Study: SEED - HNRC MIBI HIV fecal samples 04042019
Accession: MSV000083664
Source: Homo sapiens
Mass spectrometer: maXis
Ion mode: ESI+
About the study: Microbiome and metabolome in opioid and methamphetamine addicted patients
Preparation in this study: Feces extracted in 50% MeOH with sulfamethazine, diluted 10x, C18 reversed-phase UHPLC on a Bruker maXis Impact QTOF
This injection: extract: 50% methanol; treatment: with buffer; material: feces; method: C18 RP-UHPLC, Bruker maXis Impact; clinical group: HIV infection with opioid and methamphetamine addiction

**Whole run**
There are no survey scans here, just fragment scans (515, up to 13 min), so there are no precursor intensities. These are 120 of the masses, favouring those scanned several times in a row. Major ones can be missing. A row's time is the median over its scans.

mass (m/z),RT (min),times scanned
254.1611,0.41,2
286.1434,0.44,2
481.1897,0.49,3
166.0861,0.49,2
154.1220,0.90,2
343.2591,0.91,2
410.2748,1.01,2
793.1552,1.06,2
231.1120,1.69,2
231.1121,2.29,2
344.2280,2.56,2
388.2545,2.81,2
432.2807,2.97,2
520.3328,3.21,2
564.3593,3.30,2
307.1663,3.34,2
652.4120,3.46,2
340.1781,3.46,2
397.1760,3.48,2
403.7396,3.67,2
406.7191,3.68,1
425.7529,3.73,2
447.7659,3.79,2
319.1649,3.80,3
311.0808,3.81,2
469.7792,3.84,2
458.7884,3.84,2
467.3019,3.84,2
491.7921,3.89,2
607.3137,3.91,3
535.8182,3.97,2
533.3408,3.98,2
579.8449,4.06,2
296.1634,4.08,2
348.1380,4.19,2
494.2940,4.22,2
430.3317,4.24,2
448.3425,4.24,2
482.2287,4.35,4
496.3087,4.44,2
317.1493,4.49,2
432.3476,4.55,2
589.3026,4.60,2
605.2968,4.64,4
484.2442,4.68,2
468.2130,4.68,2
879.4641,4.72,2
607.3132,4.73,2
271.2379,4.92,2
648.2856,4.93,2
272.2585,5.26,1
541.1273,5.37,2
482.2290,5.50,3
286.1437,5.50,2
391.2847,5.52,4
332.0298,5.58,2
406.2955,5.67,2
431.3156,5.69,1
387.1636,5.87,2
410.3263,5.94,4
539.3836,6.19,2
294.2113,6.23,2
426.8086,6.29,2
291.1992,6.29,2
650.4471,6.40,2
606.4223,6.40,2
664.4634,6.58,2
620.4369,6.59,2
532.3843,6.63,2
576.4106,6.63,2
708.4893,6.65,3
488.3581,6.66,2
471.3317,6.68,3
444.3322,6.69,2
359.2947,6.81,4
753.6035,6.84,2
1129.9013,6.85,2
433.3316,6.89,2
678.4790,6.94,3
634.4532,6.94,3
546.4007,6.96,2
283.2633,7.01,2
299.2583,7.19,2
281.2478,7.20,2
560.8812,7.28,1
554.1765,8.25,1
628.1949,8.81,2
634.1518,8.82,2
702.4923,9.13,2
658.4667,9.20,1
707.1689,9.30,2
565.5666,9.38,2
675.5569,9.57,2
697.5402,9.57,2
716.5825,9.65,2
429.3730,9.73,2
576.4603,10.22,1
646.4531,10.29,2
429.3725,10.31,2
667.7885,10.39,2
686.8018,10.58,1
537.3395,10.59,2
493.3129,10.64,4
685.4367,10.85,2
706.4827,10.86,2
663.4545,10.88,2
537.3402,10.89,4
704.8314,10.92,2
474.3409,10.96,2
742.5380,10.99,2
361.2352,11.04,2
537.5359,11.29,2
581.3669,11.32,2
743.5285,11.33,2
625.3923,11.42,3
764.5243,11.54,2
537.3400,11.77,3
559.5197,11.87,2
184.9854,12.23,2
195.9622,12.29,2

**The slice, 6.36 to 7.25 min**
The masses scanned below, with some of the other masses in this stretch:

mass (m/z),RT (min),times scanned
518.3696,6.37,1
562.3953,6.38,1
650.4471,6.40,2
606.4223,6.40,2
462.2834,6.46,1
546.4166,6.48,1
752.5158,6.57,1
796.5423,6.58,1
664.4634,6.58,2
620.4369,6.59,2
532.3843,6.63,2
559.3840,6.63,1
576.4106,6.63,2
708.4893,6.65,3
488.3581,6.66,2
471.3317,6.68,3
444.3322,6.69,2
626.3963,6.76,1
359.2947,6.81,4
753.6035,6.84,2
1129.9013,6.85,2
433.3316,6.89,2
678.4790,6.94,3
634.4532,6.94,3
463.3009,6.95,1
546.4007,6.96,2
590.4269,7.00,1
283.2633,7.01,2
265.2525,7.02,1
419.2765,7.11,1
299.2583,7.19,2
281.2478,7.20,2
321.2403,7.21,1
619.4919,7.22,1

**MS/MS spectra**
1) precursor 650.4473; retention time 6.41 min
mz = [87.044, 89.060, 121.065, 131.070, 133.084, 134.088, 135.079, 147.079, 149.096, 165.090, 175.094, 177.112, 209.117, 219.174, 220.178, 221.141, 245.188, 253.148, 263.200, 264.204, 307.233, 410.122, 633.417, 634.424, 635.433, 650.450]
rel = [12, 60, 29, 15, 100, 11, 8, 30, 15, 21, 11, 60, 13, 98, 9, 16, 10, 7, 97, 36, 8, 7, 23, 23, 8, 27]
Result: Composition C33H64NO11+; not identified further. Likely class: Benzene and substituted derivatives.
Fragment ions: m/z 87.044 C4H7O2+; m/z 89.060 C4H9O2+; m/z 121.065 C8H9O+; m/z 131.070 C6H11O3+; m/z 135.079 C9H11O+; m/z 147.079 C10H11O+; m/z 149.096 C10H13O+; m/z 165.090 C10H13O2+; m/z 177.112 C8H17O4+; m/z 209.117 C12H17O3+; m/z 219.174 C15H23O+; m/z 221.141 C13H19NO2+•; m/z 263.200 C17H27O2+; m/z 633.417 C33H61O11+; m/z 650.450 C33H64NO11+ precursor

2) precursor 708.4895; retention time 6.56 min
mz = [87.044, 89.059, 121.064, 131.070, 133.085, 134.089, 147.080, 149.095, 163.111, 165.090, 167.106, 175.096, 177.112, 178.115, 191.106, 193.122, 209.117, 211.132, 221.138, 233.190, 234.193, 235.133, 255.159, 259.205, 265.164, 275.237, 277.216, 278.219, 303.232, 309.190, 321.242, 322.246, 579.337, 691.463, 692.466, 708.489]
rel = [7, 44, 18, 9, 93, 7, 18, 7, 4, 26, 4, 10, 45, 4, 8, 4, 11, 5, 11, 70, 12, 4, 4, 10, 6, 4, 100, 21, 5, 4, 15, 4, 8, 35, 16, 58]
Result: C36H70NO12+; most likely C36H66O12 as [M+NH4]+. No structure assigned.
Ranked candidates for C36H66O12 [M+NH4]+: Octoxynol-11, CC(C)(C)CC(C)(C)c1ccc(OCCOCCOCCOCCOCCOCCOCCOCCOCCOCCOCCO)cc1: 41%; CCCCCCCCc1ccc(OCCOCCOCCOCCOCCOCCOCCOCCOCCOCCOCCO)cc1: 20%; not listed: 39%
Fragment ions: m/z 87.044 C4H7O2+; m/z 89.059 C4H9O2+; m/z 121.064 C8H9O+; m/z 131.070 C6H11O3+; m/z 133.085 C6H13O3+; m/z 147.080 C10H11O+; m/z 149.095 C10H13O+; m/z 163.111 C11H15O+; m/z 165.090 C10H13O2+; m/z 175.096 C8H15O4+; m/z 177.112 C8H17O4+; m/z 191.106 C12H15O2+; m/z 209.117 C12H17O3+; m/z 211.132 C12H19O3+; m/z 221.138 C10H21O5+; m/z 233.190 C16H25O+; m/z 235.133 C14H19O3+; m/z 255.159 C14H23O4+; m/z 259.205 C18H27O+; m/z 265.164 C12H25O6+; m/z 277.216 C18H29O2+; m/z 309.190 C14H29O7+; m/z 321.242 C20H33O3+; m/z 579.337 C28H51O12+; m/z 708.489 C36H70NO12+ precursor

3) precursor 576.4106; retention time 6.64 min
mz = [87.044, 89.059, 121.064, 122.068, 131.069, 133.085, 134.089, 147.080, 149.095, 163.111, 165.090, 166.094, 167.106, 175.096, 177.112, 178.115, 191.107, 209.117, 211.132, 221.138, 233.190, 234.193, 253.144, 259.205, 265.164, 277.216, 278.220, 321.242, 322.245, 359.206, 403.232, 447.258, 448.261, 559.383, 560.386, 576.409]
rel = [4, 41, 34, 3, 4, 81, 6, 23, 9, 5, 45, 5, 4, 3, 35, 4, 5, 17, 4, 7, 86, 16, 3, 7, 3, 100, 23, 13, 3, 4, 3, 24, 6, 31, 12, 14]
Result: Tentatively Anapoe-X-114, CC(C)(C)CC(C)(C)c1ccc(OCCOCCOCCOCCOCCOCCOCCOCCO)cc1 (C30H54O9, [M+NH4]+).
Ranked candidates for C30H54O9 [M+NH4]+: Anapoe-X-114, CC(C)(C)CC(C)(C)c1ccc(OCCOCCOCCOCCOCCOCCOCCOCCO)cc1: 59%; not listed: 41%
Fragment ions: m/z 89.059 C4H9O2+; m/z 121.064 C8H9O+; m/z 133.085 C6H13O3+; m/z 147.080 C10H11O+; m/z 149.095 C10H13O+; m/z 163.111 C11H15O+; m/z 165.090 C10H13O2+; m/z 177.112 C8H17O4+; m/z 191.107 C12H15O2+; m/z 209.117 C12H17O3+; m/z 221.138 C10H21O5+; m/z 233.190 C16H25O+; m/z 259.205 C18H27O+; m/z 277.216 C18H29O2+; m/z 359.206 C18H31O7+; m/z 447.258 C22H39O9+; m/z 559.383 C30H55O9+; m/z 576.409 C30H58NO9+ precursor

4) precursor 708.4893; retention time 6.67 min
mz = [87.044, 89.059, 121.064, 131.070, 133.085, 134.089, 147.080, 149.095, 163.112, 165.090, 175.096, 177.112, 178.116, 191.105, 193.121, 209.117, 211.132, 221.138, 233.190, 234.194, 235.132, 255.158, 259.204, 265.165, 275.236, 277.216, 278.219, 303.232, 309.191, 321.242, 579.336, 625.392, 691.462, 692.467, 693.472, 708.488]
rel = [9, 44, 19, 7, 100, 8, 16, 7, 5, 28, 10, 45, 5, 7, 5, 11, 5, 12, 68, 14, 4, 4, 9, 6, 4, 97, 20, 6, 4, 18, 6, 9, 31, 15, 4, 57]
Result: C36H70NO12+; most likely C36H66O12 as [M+NH4]+. No structure assigned.
Ranked candidates for C36H66O12 [M+NH4]+: Octoxynol-11, CC(C)(C)CC(C)(C)c1ccc(OCCOCCOCCOCCOCCOCCOCCOCCOCCOCCOCCO)cc1: 41%; CCCCCCCCc1ccc(OCCOCCOCCOCCOCCOCCOCCOCCOCCOCCOCCO)cc1: 20%; not listed: 39%
Fragment ions: m/z 87.044 C4H7O2+; m/z 89.059 C4H9O2+; m/z 121.064 C8H9O+; m/z 131.070 C6H11O3+; m/z 133.085 C6H13O3+; m/z 147.080 C10H11O+; m/z 149.095 C10H13O+; m/z 165.090 C10H13O2+; m/z 175.096 C8H15O4+; m/z 177.112 C8H17O4+; m/z 191.105 C12H15O2+; m/z 193.121 C12H17O2+; m/z 209.117 C12H17O3+; m/z 211.132 C12H19O3+; m/z 221.138 C10H21O5+; m/z 233.190 C16H25O+; m/z 259.204 C18H27O+; m/z 265.165 C12H25O6+; m/z 277.216 C18H29O2+; m/z 303.232 C20H31O2+; m/z 321.242 C20H33O3+; m/z 579.336 C28H51O12+; m/z 691.462 C36H67O12+; m/z 708.488 C36H70NO12+ precursor

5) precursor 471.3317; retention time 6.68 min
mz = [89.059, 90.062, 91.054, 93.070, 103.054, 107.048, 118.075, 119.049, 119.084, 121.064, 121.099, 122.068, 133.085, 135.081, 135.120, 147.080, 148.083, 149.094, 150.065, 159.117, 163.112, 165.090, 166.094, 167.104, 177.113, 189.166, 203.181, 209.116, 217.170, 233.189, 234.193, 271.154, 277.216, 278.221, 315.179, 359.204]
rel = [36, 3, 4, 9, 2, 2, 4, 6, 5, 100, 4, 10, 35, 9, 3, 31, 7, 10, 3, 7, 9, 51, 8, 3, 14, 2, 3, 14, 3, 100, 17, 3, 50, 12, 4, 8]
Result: Tentatively CC(C)(C)CC(C)(C)c1ccc(OCCOCCOCCOCCOCCOCCO)cc1 (C26H46O7, [M+H]+). Likely class: Benzene and substituted derivatives.
Ranked candidates for C26H46O7 [M+H]+: CC(C)(C)CC(C)(C)c1ccc(OCCOCCOCCOCCOCCOCCO)cc1: 64%; not listed: 36%
Fragment ions: m/z 93.070 C7H9+; m/z 119.049 C8H7O+; m/z 121.064 C8H9O+; m/z 135.081 C9H11O+; m/z 147.080 C10H11O+; m/z 159.117 C12H15+; m/z 163.112 C11H15O+; m/z 165.090 C10H13O2+; m/z 209.116 C12H17O3+; m/z 233.189 C16H25O+; m/z 277.216 C18H29O2+; m/z 315.179 C16H27O6+

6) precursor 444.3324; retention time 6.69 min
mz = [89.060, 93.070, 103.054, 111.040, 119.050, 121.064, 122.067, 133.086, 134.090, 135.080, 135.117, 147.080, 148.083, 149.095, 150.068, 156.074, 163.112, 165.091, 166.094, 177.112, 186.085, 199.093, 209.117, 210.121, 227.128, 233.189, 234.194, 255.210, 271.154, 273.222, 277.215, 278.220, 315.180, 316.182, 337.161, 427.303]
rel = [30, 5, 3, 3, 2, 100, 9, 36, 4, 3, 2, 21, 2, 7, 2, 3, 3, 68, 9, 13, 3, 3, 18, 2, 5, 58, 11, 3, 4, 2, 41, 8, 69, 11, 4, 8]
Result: Tentatively CC(C)(C)CC(C)(C)c1ccc(OCCOCCOCCOCCOCCO)cc1 (C24H42O6, [M+NH4]+).
Ranked candidates for C24H42O6 [M+NH4]+: CC(C)(C)CC(C)(C)c1ccc(OCCOCCOCCOCCOCCO)cc1: 68%; CCCCCC(C)(C)c1ccc(OCCOCCOCCOCCOCCO)cc1: 4%; not listed: 28%
Fragment ions: m/z 93.070 C7H9+; m/z 121.064 C8H9O+; m/z 147.080 C10H11O+; m/z 149.095 C10H13O+; m/z 165.091 C10H13O2+; m/z 209.117 C12H17O3+; m/z 233.189 C16H25O+; m/z 271.154 C14H23O5+; m/z 315.180 C16H27O6+; m/z 427.303 C24H43O6+

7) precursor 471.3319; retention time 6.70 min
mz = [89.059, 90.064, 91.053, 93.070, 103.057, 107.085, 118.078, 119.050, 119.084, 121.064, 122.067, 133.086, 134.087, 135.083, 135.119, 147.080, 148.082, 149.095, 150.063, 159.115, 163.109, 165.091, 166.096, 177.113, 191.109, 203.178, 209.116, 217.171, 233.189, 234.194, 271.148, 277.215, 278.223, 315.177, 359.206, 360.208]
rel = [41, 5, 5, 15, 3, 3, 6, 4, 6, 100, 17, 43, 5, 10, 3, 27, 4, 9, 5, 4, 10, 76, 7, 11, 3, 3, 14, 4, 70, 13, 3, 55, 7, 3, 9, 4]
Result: Tentatively CC(C)(C)CC(C)(C)c1ccc(OCCOCCOCCOCCOCCOCCO)cc1 (C26H46O7, [M+H]+).
Ranked candidates for C26H46O7 [M+H]+: CC(C)(C)CC(C)(C)c1ccc(OCCOCCOCCOCCOCCOCCO)cc1: 64%; not listed: 36%
Fragment ions: m/z 91.053 C7H7+; m/z 93.070 C7H9+; m/z 119.084 C9H11+; m/z 121.064 C8H9O+; m/z 147.080 C10H11O+; m/z 149.095 C10H13O+; m/z 165.091 C10H13O2+; m/z 209.116 C12H17O3+; m/z 233.189 C16H25O+; m/z 277.215 C18H29O2+; m/z 359.206 C18H31O7+

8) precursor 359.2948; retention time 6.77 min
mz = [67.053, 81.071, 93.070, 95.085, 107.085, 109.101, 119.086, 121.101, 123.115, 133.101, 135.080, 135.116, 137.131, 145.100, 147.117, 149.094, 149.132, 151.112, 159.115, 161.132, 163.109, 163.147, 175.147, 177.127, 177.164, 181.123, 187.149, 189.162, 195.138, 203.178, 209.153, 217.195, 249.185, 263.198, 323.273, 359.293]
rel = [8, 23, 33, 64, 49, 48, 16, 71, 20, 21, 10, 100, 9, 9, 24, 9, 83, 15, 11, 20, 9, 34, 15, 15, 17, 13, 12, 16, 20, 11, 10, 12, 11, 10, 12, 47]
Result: Tentatively Lithocholic acid, CC(CCC(=O)O)C1CCC2C3CCC4CC(O)CCC4(C)C3CCC12C (C24H40O3, [M+H-H2O]+).
Ranked candidates for C24H40O3 [M+H-H2O]+: Lithocholic acid, CC(CCC(=O)O)C1CCC2C3CCC4CC(O)CCC4(C)C3CCC12C: 61%; CC(CCC(=O)O)C1CCC2C3CCC4CCCC(O)C4(C)C3CCC12C: 4%; 7alpha-Hydroxy-5beta-cholan-24-oic Acid, CC(CCC(=O)O)C1CCC2C3C(O)CC4CCCCC4(C)C3CCC12C: 3%; not listed: 32%
Fragment ions: m/z 67.053 C5H7+; m/z 93.070 C7H9+; m/z 95.085 C7H11+; m/z 107.085 C8H11+; m/z 109.101 C8H13+; m/z 119.086 C9H11+; m/z 121.101 C9H13+; m/z 133.101 C10H13+; m/z 135.080 C9H11O+; m/z 135.116 C10H15+; m/z 137.131 C10H17+; m/z 145.100 C11H13+; m/z 147.117 C11H15+; m/z 149.132 C11H17+; m/z 161.132 C12H17+; m/z 163.147 C12H19+; m/z 175.147 C13H19+; m/z 177.127 C12H17O+; m/z 177.164 C13H21+; m/z 195.138 C12H19O2+; m/z 203.178 C15H23+; m/z 209.153 C13H21O2+; m/z 217.195 C16H25+; m/z 249.185 C16H25O2+; m/z 323.273 C24H35+; m/z 359.293 C24H39O2+ precursor

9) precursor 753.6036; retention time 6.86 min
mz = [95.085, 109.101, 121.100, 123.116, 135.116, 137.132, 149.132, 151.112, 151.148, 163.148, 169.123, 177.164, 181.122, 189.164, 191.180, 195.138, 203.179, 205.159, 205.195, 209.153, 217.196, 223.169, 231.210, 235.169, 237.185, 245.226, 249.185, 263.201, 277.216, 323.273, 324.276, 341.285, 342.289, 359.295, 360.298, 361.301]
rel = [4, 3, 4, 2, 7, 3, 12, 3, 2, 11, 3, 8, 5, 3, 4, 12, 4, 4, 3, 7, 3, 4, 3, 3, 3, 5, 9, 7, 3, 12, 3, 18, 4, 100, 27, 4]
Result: Comes out with scan 8, and together they fit one molecule, C24H40O3, as [M+H-H2O]+ there and [2M+H]+ here. The ion is then C48H81O6+.

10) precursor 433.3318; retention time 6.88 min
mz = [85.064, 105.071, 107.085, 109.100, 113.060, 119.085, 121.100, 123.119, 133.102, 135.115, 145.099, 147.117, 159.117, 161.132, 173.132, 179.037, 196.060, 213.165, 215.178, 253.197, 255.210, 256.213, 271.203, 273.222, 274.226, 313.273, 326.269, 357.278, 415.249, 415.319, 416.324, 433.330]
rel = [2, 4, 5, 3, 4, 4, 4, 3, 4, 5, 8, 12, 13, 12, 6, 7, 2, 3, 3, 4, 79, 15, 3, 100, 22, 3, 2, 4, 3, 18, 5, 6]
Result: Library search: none. Formula: undetermined. Losses from the precursor: H2O to 415.319. Low-mass fragments fit 173.132 C13H17+, 161.132 C12H17+, 107.085 C8H11+.

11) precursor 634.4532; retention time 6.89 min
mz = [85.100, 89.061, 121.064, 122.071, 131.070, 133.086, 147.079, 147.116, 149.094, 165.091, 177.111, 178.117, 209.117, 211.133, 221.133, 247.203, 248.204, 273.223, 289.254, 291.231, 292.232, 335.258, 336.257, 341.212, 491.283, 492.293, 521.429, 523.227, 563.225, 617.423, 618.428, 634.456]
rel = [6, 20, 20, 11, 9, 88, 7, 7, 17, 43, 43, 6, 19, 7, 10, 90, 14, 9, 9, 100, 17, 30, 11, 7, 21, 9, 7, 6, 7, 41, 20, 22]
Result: Tentatively Nonoxynol-9, CCCCCCCCCc1ccc(OCCOCCOCCOCCOCCOCCOCCOCCOCCO)cc1 (C33H60O10, [M+NH4]+).
Ranked candidates for C33H60O10 [M+NH4]+: Nonoxynol-9, CCCCCCCCCc1ccc(OCCOCCOCCOCCOCCOCCOCCOCCOCCO)cc1: 53%; CCC(C)CCC(CC)c1ccc(OCCOCCOCCOCCOCCOCCOCCOCCOCCO)cc1: 7%; CCC(C)CC(C)(CC)c1ccc(OCCOCCOCCOCCOCCOCCOCCOCCOCCO)cc1: 6%; CCCCCCC(C)(C)c1ccc(OCCOCCOCCOCCOCCOCCOCCOCCOCCO)cc1: 5%; not listed: 29%
Fragment ions: m/z 85.100 C6H13+; m/z 121.064 C8H9O+; m/z 131.070 C6H11O3+; m/z 133.086 C6H13O3+; m/z 147.079 C10H11O+; m/z 147.116 C11H15+; m/z 165.091 C10H13O2+; m/z 177.111 C8H17O4+; m/z 209.117 C12H17O3+; m/z 211.133 C12H19O3+; m/z 291.231 C19H31O2+; m/z 335.258 C21H35O3+; m/z 491.283 C24H43O10+; m/z 617.423 C33H61O10+; m/z 634.456 C33H64NO10+ precursor

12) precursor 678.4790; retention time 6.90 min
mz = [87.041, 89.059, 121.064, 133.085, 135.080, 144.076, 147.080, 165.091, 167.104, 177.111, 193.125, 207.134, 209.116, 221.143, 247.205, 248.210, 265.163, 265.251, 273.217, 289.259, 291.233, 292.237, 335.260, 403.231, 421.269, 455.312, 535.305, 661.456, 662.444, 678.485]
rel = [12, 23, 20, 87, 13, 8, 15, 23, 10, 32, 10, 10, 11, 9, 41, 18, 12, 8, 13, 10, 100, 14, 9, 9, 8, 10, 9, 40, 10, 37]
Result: Tentative composition C35H68NO11+.
Fragment ions: m/z 89.059 C4H9O2+; m/z 121.064 C8H9O+; m/z 133.085 C6H13O3+; m/z 135.080 C9H11O+; m/z 147.080 C10H11O+; m/z 165.091 C10H13O2+; m/z 177.111 C8H17O4+; m/z 209.116 C12H17O3+; m/z 247.205 C17H27O+; m/z 265.163 C12H25O6+; m/z 265.251 C18H33O+; m/z 403.231 C20H35O8+; m/z 662.444 C34H64NO11+

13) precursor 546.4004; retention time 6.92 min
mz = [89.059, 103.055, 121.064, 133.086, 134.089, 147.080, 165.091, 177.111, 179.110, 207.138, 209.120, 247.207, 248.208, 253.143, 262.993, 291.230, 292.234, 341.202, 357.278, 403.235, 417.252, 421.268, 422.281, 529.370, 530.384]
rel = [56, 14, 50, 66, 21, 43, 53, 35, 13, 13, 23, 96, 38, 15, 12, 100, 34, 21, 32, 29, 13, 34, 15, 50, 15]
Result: Composition C29H56NO8+; not identified further. A better scan would help confirm this.

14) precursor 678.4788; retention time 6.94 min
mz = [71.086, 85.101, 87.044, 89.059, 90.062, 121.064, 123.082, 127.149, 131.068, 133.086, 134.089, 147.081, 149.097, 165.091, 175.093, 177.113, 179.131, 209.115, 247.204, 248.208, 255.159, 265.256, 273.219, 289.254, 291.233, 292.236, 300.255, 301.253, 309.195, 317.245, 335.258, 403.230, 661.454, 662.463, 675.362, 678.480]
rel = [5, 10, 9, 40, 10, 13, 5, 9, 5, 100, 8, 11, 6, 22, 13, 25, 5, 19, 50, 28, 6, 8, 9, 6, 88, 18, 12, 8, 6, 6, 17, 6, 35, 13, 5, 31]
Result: Composition C35H68NO11+; not identified further. A better scan would help confirm this.
Fragment ions: m/z 71.086 C5H11+; m/z 85.101 C6H13+; m/z 87.044 C4H7O2+; m/z 89.059 C4H9O2+; m/z 121.064 C8H9O+; m/z 133.086 C6H13O3+; m/z 165.091 C10H13O2+; m/z 177.113 C11H15NO+•; m/z 247.204 C17H27O+; m/z 273.219 C19H29O+; m/z 403.230 C20H35O8+; m/z 678.480 C35H68NO11+ precursor

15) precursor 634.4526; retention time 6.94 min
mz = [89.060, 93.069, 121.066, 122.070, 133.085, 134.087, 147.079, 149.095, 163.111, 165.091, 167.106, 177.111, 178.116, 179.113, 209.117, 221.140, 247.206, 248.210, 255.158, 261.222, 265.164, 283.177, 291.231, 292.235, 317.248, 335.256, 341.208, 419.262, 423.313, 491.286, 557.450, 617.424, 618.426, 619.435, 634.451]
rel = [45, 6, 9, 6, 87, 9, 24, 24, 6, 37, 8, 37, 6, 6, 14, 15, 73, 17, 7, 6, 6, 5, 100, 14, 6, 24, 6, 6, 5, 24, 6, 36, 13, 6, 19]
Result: Tentatively Nonoxynol-9, CCCCCCCCCc1ccc(OCCOCCOCCOCCOCCOCCOCCOCCOCCO)cc1 (C33H60O10, [M+NH4]+). Likely class: Phenol ethers.
Ranked candidates for C33H60O10 [M+NH4]+: Nonoxynol-9, CCCCCCCCCc1ccc(OCCOCCOCCOCCOCCOCCOCCOCCOCCO)cc1: 53%; CCC(C)CCC(CC)c1ccc(OCCOCCOCCOCCOCCOCCOCCOCCOCCO)cc1: 7%; CCC(C)CC(C)(CC)c1ccc(OCCOCCOCCOCCOCCOCCOCCOCCOCCO)cc1: 6%; CCCCCCC(C)(C)c1ccc(OCCOCCOCCOCCOCCOCCOCCOCCOCCO)cc1: 5%; not listed: 29%
Fragment ions: m/z 89.060 C4H9O2+; m/z 93.069 C7H9+; m/z 133.085 C6H13O3+; m/z 147.079 C10H11O+; m/z 149.095 C10H13O+; m/z 163.111 C11H15O+; m/z 165.091 C10H13O2+; m/z 167.106 C10H15O2+; m/z 177.111 C8H17O4+; m/z 209.117 C12H17O3+; m/z 221.140 C13H19NO2+•; m/z 255.158 C14H23O4+; m/z 265.164 C12H25O6+; m/z 291.231 C19H31O2+; m/z 335.256 C21H35O3+; m/z 419.262 C21H39O8+; m/z 617.424 C33H61O10+; m/z 634.451 C33H64NO10+ precursor

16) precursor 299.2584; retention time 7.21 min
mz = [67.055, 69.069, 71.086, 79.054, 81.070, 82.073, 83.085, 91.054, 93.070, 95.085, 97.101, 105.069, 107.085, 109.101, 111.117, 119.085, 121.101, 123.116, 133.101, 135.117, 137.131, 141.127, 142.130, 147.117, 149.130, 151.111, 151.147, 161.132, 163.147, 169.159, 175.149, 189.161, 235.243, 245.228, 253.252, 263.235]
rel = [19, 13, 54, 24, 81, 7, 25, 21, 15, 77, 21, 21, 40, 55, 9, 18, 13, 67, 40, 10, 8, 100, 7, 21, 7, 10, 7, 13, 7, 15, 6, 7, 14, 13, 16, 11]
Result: Tentatively 10-Oxooctadecanoic acid, CCCCCCCCC(=O)CCCCCCCCC(=O)O (C18H34O3, [M+H]+).
Ranked candidates for C18H34O3 [M+H]+: 10-Oxooctadecanoic acid, CCCCCCCCC(=O)CCCCCCCCC(=O)O: 65%; not listed: 35%
Fragment ions: m/z 67.055 C5H7+; m/z 69.069 C5H9+; m/z 71.086 C5H11+; m/z 79.054 C6H7+; m/z 81.070 C6H9+; m/z 83.085 C6H11+; m/z 91.054 C7H7+; m/z 93.070 C7H9+; m/z 95.085 C7H11+; m/z 97.101 C7H13+; m/z 105.069 C8H9+; m/z 107.085 C8H11+; m/z 109.101 C8H13+; m/z 111.117 C8H15+; m/z 119.085 C9H11+; m/z 121.101 C9H13+; m/z 123.116 C9H15+; m/z 133.101 C10H13+; m/z 135.117 C10H15+; m/z 137.131 C10H17+; m/z 141.127 C9H17O+; m/z 147.117 C11H15+; m/z 151.111 C10H15O+; m/z 151.147 C11H19+; m/z 161.132 C12H17+; m/z 163.147 C12H19+; m/z 169.159 C11H21O+; m/z 253.252 C17H33O+; m/z 263.235 C18H31O+

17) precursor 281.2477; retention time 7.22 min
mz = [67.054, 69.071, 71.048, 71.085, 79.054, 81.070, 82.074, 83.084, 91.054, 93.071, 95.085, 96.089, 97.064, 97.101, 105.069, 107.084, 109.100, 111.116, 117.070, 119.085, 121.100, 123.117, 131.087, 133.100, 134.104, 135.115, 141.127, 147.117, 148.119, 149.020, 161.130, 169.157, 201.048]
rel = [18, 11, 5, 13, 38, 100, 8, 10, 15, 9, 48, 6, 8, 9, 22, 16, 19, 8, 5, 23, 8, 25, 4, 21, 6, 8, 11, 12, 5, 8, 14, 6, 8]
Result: Elutes with scan 16, and the two masses fit one molecule, C18H34O3, as [M+H]+ there and [M+H-H2O]+ here. Tentatively the lipid FA 18:1;O (C18H34O3, [M+H-H2O]+).
Fragment ions: m/z 67.054 C5H7+; m/z 71.048 C4H7O+; m/z 71.085 C5H11+; m/z 79.054 C6H7+; m/z 81.070 C6H9+; m/z 91.054 C7H7+; m/z 93.071 C7H9+; m/z 95.085 C7H11+; m/z 97.064 C6H9O+; m/z 97.101 C7H13+; m/z 105.069 C8H9+; m/z 107.084 C8H11+; m/z 109.100 C8H13+; m/z 111.116 C8H15+; m/z 117.070 C9H9+; m/z 119.085 C9H11+; m/z 121.100 C9H13+; m/z 123.117 C9H15+; m/z 133.100 C10H13+; m/z 141.127 C9H17O+; m/z 147.117 C11H15+

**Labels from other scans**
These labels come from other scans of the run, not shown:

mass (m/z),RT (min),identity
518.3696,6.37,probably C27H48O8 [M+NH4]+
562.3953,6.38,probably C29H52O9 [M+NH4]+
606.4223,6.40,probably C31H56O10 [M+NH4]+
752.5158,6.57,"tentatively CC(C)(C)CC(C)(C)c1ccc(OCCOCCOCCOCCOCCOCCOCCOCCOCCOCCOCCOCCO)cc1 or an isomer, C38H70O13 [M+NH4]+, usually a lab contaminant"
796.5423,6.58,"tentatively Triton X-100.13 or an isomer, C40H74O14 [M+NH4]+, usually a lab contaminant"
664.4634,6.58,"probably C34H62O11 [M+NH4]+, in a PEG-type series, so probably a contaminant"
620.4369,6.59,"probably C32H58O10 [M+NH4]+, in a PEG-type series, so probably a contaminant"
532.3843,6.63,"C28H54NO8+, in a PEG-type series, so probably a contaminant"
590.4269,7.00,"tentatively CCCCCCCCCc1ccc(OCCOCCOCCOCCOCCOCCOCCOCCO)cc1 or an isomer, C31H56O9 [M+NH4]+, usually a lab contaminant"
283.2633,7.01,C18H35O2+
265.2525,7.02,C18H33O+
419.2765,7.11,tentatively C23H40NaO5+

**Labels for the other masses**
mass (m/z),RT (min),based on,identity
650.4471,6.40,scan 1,C33H64NO11+
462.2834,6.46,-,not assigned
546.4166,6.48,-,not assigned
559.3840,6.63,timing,"probably [M+H]+ of the molecule that gives 576.4106 (tentatively Anapoe-X-114), usually a lab contaminant"
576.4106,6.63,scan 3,"tentatively Anapoe-X-114, C30H54O9 [M+NH4]+, usually a lab contaminant"
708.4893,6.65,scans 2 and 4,"probably C36H66O12 [M+NH4]+, in a PEG-type series, so probably a contaminant"
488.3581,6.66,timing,"probably [M+NH4]+ of the molecule that gives 471.3317 (C26H46O7), usually a lab contaminant"
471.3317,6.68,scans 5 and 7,"tentatively CC(C)(C)CC(C)(C)c1ccc(OCCOCCOCCOCCOCCOCCO)cc1, C26H46O7 [M+H]+, usually a lab contaminant"
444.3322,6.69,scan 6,"tentatively CC(C)(C)CC(C)(C)c1ccc(OCCOCCOCCOCCOCCO)cc1, C24H42O6 [M+NH4]+, usually a lab contaminant"
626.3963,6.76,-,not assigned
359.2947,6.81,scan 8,"tentatively Lithocholic acid, C24H40O3 [M+H-H2O]+"
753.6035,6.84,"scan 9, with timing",probably [2M+H]+ of the molecule that gives 359.2947 (tentatively Lithocholic acid)
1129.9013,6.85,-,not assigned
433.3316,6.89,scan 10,not assigned
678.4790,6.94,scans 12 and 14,"tentatively C35H68NO11+, in a PEG-type series, so probably a contaminant"
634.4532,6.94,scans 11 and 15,"tentatively Nonoxynol-9, C33H60O10 [M+NH4]+, usually a lab contaminant"
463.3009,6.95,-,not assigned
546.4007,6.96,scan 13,"probably C29H56NO8+, in a PEG-type series, so probably a contaminant"
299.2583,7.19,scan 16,"tentatively 10-Oxooctadecanoic acid, C18H34O3 [M+H]+"
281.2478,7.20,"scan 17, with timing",probably [M+H-H2O]+ of the molecule that gives 299.2583 (tentatively 10-Oxooctadecanoic acid)
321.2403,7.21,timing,probably [M+Na]+ of the molecule that gives 299.2583 (tentatively 10-Oxooctadecanoic acid)
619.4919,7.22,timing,probably [2M+Na]+ of the molecule that gives 299.2583 (tentatively 10-Oxooctadecanoic acid)

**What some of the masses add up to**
- At 6.63 min, 2 masses probably come from one molecule, tentatively Anapoe-X-114 (C30H54O9), usually a lab contaminant: 576.4106 [M+NH4]+ and 559.3840 [M+H]+.
- At 6.68 min, 2 masses probably come from one molecule, tentatively CC(C)(C)CC(C)(C)c1ccc(OCCOCCOCCOCCOCCOCCO)cc1 (C26H46O7), usually a lab contaminant: 471.3317 [M+H]+ and 488.3581 [M+NH4]+.
- At 6.81 min, 2 masses probably come from one molecule, tentatively Lithocholic acid (C24H40O3): 359.2947 [M+H-H2O]+ and 753.6035 [2M+H]+.
- At 7.19 min, 4 masses probably come from one molecule, tentatively 10-Oxooctadecanoic acid (C18H34O3): 299.2583 [M+H]+, 321.2403 [M+Na]+, 281.2478 [M+H-H2O]+ and 619.4919 [2M+Na]+.